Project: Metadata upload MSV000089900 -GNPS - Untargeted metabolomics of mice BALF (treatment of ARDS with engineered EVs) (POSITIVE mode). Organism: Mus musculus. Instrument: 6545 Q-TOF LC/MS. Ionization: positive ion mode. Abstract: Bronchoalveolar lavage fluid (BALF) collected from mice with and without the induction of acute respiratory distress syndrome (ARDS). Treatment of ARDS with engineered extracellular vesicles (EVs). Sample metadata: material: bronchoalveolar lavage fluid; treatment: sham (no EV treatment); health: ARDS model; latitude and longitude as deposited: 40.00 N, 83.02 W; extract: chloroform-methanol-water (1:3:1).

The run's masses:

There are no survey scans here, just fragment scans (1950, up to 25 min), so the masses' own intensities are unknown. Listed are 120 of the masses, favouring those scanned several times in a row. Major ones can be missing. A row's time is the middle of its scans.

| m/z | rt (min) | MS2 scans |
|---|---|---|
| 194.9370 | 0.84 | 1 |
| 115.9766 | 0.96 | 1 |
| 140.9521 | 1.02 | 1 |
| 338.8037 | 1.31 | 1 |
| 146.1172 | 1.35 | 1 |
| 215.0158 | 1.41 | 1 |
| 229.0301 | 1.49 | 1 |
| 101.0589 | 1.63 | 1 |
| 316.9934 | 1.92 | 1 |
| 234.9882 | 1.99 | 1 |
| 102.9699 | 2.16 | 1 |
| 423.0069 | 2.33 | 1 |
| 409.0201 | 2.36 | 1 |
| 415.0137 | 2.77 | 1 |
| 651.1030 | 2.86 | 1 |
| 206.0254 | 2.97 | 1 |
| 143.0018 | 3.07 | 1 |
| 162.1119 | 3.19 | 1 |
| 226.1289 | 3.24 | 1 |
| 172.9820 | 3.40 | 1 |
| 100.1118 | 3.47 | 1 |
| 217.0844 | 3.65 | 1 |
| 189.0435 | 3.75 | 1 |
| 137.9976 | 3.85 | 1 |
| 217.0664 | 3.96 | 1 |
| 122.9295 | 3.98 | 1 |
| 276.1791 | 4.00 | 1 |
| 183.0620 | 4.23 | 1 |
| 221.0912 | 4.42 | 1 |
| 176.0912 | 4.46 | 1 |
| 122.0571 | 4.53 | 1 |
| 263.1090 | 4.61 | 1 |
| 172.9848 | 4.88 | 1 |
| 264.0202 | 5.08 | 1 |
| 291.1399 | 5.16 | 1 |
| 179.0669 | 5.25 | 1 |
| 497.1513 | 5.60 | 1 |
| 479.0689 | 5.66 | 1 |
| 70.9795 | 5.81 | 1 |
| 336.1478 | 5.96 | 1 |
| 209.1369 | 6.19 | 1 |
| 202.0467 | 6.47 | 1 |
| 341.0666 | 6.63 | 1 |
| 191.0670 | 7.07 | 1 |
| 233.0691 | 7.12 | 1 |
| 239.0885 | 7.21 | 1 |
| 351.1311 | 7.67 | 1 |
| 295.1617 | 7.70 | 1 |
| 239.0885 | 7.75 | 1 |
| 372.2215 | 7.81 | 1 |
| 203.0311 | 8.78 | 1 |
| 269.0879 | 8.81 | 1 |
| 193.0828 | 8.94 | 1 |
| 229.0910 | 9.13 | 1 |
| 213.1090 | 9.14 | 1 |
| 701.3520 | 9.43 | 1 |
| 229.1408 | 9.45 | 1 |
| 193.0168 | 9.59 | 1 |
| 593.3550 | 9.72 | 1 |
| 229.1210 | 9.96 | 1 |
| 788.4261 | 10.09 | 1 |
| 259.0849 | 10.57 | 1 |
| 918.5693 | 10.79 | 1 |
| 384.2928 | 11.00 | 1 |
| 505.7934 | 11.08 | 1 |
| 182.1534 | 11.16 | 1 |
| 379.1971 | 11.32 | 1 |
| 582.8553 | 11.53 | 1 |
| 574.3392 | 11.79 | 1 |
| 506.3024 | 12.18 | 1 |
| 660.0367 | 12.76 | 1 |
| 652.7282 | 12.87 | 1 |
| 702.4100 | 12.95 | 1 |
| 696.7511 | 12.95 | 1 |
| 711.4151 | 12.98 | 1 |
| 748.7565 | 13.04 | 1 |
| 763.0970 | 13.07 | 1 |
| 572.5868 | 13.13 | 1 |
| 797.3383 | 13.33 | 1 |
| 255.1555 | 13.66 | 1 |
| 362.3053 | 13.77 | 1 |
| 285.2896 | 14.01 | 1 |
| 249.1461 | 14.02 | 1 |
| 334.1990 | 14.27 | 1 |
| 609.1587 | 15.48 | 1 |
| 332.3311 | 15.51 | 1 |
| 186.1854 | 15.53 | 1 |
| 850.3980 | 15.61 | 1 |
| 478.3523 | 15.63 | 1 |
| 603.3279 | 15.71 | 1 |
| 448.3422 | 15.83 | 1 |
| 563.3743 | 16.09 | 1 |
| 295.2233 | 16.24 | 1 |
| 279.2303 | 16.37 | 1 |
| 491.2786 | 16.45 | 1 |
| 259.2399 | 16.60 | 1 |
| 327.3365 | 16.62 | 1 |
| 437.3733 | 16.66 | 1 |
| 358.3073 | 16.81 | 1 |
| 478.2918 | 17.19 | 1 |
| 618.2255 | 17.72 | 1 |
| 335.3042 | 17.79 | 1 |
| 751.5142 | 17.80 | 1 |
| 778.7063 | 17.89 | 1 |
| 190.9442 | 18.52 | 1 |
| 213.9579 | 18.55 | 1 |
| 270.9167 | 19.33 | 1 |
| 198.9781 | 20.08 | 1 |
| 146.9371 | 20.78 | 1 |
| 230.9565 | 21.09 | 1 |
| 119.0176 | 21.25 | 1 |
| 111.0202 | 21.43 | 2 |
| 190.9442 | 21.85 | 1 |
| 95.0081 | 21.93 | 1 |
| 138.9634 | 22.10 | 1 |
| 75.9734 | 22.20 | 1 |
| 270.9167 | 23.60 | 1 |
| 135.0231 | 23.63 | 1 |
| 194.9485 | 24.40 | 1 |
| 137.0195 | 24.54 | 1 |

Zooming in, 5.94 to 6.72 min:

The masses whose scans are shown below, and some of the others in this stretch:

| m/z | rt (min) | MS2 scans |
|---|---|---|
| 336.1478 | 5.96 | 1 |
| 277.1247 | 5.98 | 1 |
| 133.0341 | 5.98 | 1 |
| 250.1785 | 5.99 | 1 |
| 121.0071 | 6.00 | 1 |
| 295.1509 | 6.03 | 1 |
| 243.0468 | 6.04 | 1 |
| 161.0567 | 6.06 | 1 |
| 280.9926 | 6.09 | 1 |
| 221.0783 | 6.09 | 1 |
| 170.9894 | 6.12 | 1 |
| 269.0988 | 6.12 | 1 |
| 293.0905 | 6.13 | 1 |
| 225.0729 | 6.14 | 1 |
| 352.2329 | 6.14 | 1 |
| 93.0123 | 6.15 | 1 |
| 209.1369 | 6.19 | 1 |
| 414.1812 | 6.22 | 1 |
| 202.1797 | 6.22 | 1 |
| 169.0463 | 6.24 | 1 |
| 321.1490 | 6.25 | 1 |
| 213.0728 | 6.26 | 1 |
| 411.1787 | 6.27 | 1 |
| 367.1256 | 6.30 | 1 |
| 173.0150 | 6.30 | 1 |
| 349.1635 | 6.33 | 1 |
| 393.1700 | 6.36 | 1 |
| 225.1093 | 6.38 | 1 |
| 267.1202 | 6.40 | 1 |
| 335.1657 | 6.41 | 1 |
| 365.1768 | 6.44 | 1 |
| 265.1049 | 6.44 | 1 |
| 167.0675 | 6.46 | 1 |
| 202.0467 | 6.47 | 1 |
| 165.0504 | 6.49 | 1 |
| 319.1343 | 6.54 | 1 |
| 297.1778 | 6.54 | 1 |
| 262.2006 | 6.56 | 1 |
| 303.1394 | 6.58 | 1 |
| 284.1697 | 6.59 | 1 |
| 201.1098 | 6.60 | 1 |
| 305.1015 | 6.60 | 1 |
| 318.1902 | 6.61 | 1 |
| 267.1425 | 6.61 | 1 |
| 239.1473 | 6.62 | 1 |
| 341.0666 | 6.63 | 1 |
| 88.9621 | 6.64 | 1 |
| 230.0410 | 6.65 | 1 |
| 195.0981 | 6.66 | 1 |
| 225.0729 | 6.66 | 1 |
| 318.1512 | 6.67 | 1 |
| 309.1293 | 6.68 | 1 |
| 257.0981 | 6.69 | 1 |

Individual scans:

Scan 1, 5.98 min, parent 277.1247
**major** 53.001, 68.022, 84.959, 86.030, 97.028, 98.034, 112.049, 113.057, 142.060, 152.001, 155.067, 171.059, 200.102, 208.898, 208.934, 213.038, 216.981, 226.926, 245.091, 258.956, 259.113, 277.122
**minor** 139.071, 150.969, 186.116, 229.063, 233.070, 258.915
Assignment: Precursor loses H2O to 259.113. No confident formula. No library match.

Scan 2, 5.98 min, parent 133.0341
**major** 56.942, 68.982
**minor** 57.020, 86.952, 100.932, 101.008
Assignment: Probably not a sample metabolite as such: magnesium adduct ion, MgC3H9O4+. (p = 0.74)

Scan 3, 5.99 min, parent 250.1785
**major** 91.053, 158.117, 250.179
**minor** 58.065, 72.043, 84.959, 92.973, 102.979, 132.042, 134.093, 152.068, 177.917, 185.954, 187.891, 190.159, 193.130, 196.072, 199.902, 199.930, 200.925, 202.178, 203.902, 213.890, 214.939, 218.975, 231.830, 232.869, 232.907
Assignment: Assigned product ions: 158.117 C8H16NO2+, 91.053 C7H7+, 58.065 C3H8N+. Ion formula probably C15H24NO2+. (p = 0.53)

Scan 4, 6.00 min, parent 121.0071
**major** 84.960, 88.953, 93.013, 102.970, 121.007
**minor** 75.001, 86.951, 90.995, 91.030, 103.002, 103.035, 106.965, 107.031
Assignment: Likely inorganic or metal-containing ion. (p = 0.80)

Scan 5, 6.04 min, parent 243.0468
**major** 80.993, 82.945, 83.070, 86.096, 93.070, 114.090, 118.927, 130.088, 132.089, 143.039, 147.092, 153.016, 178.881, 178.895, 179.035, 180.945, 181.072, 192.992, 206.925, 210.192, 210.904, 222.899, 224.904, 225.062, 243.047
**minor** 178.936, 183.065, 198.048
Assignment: Precursor loses C6H10O5 to 80.993. No confident formula. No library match.

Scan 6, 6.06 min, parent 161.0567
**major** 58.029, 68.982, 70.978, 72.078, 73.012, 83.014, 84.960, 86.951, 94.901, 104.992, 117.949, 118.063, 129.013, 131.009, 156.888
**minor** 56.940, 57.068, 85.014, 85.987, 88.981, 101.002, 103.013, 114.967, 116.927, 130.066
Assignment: No confident formula. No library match.

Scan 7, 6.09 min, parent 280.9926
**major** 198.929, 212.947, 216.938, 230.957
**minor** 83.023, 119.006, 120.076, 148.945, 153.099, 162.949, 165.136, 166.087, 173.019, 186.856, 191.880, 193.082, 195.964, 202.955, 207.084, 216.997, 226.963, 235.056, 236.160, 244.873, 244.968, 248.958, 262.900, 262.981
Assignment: Likely inorganic or metal-containing ion. (p = 0.80)

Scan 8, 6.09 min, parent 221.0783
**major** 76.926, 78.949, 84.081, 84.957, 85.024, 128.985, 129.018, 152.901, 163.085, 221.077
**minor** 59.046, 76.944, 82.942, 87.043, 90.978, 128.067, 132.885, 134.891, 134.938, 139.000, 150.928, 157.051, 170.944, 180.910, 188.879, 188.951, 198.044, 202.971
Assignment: No confident formula. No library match.

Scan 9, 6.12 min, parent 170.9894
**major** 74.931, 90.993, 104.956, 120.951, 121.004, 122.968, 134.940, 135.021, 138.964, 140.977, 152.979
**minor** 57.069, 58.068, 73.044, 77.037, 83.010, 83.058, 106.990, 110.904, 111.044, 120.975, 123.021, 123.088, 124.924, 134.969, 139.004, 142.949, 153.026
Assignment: Likely inorganic or metal-containing ion. (p = 0.80)

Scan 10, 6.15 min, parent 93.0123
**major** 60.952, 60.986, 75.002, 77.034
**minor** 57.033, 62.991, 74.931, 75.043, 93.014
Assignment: Precursor loses H2O to 75.002, CH4O to 60.986. No confident formula. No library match.

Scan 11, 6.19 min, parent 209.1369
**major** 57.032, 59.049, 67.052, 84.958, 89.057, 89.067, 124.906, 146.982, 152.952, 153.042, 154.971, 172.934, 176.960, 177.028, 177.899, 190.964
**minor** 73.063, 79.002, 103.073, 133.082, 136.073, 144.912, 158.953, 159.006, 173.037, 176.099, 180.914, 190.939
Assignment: Ion formula probably C9H21O5+. This scan alone may not settle the call. Some main peaks are unassigned, so the spectrum may be mixed.

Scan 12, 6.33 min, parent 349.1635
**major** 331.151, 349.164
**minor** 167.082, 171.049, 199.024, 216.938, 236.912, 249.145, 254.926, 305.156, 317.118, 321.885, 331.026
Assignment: Precursor loses H2O to 331.151. Assigned product ions: 331.151 C19H23O5+, 199.024 C8H7O6+. Ion formula probably C19H25O6+. (p = 0.55)

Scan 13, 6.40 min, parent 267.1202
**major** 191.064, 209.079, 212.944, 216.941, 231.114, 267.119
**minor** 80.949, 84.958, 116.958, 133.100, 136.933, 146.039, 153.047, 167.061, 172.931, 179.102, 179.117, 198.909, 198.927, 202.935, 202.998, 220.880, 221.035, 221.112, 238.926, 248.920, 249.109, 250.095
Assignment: Precursor loses H2O to 249.109. No confident formula. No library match.

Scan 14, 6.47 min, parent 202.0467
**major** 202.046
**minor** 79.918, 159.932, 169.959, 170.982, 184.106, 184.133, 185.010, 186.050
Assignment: Ion formula probably C9H9NNaO3+. Another ion of the same compound would help confirm this.

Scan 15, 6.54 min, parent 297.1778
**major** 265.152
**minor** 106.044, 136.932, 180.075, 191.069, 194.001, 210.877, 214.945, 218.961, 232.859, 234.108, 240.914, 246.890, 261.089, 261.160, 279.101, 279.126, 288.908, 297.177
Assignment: Precursor loses CH4O to 265.152. Ion formula probably C13H26N2NaO4+. (p = 0.53)

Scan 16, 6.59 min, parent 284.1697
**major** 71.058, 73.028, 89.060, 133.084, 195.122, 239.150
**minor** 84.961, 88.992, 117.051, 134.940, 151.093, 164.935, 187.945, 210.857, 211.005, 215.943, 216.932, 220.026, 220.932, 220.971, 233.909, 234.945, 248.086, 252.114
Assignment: Ion formula probably C11H26NO7+. Another ion of the same compound would help confirm this. (p = 0.71)

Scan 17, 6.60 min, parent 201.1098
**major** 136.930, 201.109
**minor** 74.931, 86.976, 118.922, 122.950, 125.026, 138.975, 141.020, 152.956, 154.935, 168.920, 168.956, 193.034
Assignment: Likely inorganic or metal-containing ion. (p = 0.80)

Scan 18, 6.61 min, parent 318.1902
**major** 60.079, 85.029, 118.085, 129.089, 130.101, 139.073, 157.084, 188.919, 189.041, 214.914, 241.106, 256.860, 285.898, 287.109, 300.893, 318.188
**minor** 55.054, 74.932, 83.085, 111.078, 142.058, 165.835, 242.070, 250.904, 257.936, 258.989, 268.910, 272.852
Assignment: Ion formula probably C15H28NO6+. This spectrum alone may not be enough to confirm it.

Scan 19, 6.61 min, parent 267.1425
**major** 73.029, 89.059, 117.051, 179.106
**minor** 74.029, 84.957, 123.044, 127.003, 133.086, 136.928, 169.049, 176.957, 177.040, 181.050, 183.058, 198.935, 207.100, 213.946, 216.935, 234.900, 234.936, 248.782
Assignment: Peaks explained: 89.059 C4H9O2+, 73.029 C3H5O2+. Likely formula C11H22O7 ([M+H]+, ion C11H23O7+). (p = 0.76).
Ranked candidates for C11H22O7 [M+H]+:
  CC(OCCOCCOCCOCCO)C(=O)O (in silico) 0.09
  COC(=O)COCCOCCOCCOCCO 0.06
  O=C(O)CCOCCOCCOCCOCCO (in silico) 0.03
  something else 0.82

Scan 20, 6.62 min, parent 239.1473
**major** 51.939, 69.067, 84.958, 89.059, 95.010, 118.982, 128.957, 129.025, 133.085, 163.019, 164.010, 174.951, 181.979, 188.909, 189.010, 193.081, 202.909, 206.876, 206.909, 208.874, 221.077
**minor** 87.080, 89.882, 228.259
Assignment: Ion formula probably C10H23O6+. This spectrum alone may not be enough to confirm it. Some main peaks are unassigned, so the spectrum may be mixed.

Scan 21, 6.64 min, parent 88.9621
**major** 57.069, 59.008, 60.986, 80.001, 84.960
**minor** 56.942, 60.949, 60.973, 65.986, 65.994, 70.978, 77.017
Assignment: Likely inorganic or metal-containing ion. (p = 0.80)

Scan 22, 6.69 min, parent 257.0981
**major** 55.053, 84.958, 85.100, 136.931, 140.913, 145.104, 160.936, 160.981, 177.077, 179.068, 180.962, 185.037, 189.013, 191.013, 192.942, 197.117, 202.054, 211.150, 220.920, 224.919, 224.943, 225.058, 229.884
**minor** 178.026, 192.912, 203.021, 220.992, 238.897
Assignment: No confident formula. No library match.

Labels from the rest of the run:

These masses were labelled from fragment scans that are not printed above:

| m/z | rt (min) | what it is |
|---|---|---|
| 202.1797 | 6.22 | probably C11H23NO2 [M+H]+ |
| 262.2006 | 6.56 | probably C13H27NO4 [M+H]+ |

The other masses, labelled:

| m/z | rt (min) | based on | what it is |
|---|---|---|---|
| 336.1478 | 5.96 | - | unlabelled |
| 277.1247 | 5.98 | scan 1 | unlabelled |
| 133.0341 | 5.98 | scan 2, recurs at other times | probably a magnesium adduct ion (perhaps background, or a peak's tail) |
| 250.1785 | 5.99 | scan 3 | tentatively C15H24NO2+ |
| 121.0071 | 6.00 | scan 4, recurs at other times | probably an inorganic or metal-containing ion (perhaps background, or a peak's tail) |
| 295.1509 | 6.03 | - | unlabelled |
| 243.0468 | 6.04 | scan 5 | unlabelled |
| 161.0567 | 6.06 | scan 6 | unlabelled |
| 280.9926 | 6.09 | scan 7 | probably an inorganic or metal-containing ion |
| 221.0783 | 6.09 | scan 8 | unlabelled |
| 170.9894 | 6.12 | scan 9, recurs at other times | probably an inorganic or metal-containing ion (perhaps background, or a peak's tail) |
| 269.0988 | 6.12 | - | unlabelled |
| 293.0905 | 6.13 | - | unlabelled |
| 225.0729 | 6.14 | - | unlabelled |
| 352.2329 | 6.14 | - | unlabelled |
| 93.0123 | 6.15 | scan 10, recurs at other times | unlabelled (perhaps background, or a peak's tail) |
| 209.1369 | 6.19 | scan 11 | tentatively C9H21O5+ (the spectrum may be mixed) |
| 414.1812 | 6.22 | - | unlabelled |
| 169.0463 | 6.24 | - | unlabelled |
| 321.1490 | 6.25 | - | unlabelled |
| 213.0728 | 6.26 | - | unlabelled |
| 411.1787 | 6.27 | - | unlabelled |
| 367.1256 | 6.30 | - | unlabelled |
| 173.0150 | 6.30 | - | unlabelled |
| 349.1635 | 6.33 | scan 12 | tentatively C19H25O6+ |
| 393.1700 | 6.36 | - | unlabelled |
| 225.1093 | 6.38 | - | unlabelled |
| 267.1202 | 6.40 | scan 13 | unlabelled |
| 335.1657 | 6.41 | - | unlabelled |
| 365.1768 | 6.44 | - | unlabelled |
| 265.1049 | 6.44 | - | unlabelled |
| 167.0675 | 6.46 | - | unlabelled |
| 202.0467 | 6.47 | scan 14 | tentatively C9H9NNaO3+ |
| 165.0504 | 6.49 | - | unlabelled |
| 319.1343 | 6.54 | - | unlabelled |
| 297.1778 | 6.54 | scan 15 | tentatively C13H26N2NaO4+ |
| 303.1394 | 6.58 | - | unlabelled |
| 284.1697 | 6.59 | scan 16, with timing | probably [M+NH4]+ of the molecule that gives 267.1425 (C11H22O7), in a PEG-type series, so probably a contaminant |
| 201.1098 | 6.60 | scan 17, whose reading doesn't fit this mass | unlabelled |
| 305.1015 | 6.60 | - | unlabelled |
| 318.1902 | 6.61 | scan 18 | tentatively C15H28NO6+ |
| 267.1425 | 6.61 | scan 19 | probably C11H22O7 [M+H]+, in a PEG-type series, so probably a contaminant |
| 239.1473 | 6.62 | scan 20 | tentatively C10H23O6+ (the spectrum may be mixed) |
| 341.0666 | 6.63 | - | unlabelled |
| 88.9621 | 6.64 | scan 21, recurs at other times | probably an inorganic or metal-containing ion (perhaps background, or a peak's tail) |
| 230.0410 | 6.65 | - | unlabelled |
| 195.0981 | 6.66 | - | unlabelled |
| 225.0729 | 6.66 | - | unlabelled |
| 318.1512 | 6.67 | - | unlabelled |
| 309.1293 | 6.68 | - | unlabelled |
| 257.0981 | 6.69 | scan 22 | unlabelled |

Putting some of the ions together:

- At 6.61 min, 2 masses probably come from one molecule, C11H22O7, in a PEG-type series, so probably a contaminant: 267.1425 [M+H]+ and 284.1697 [M+NH4]+.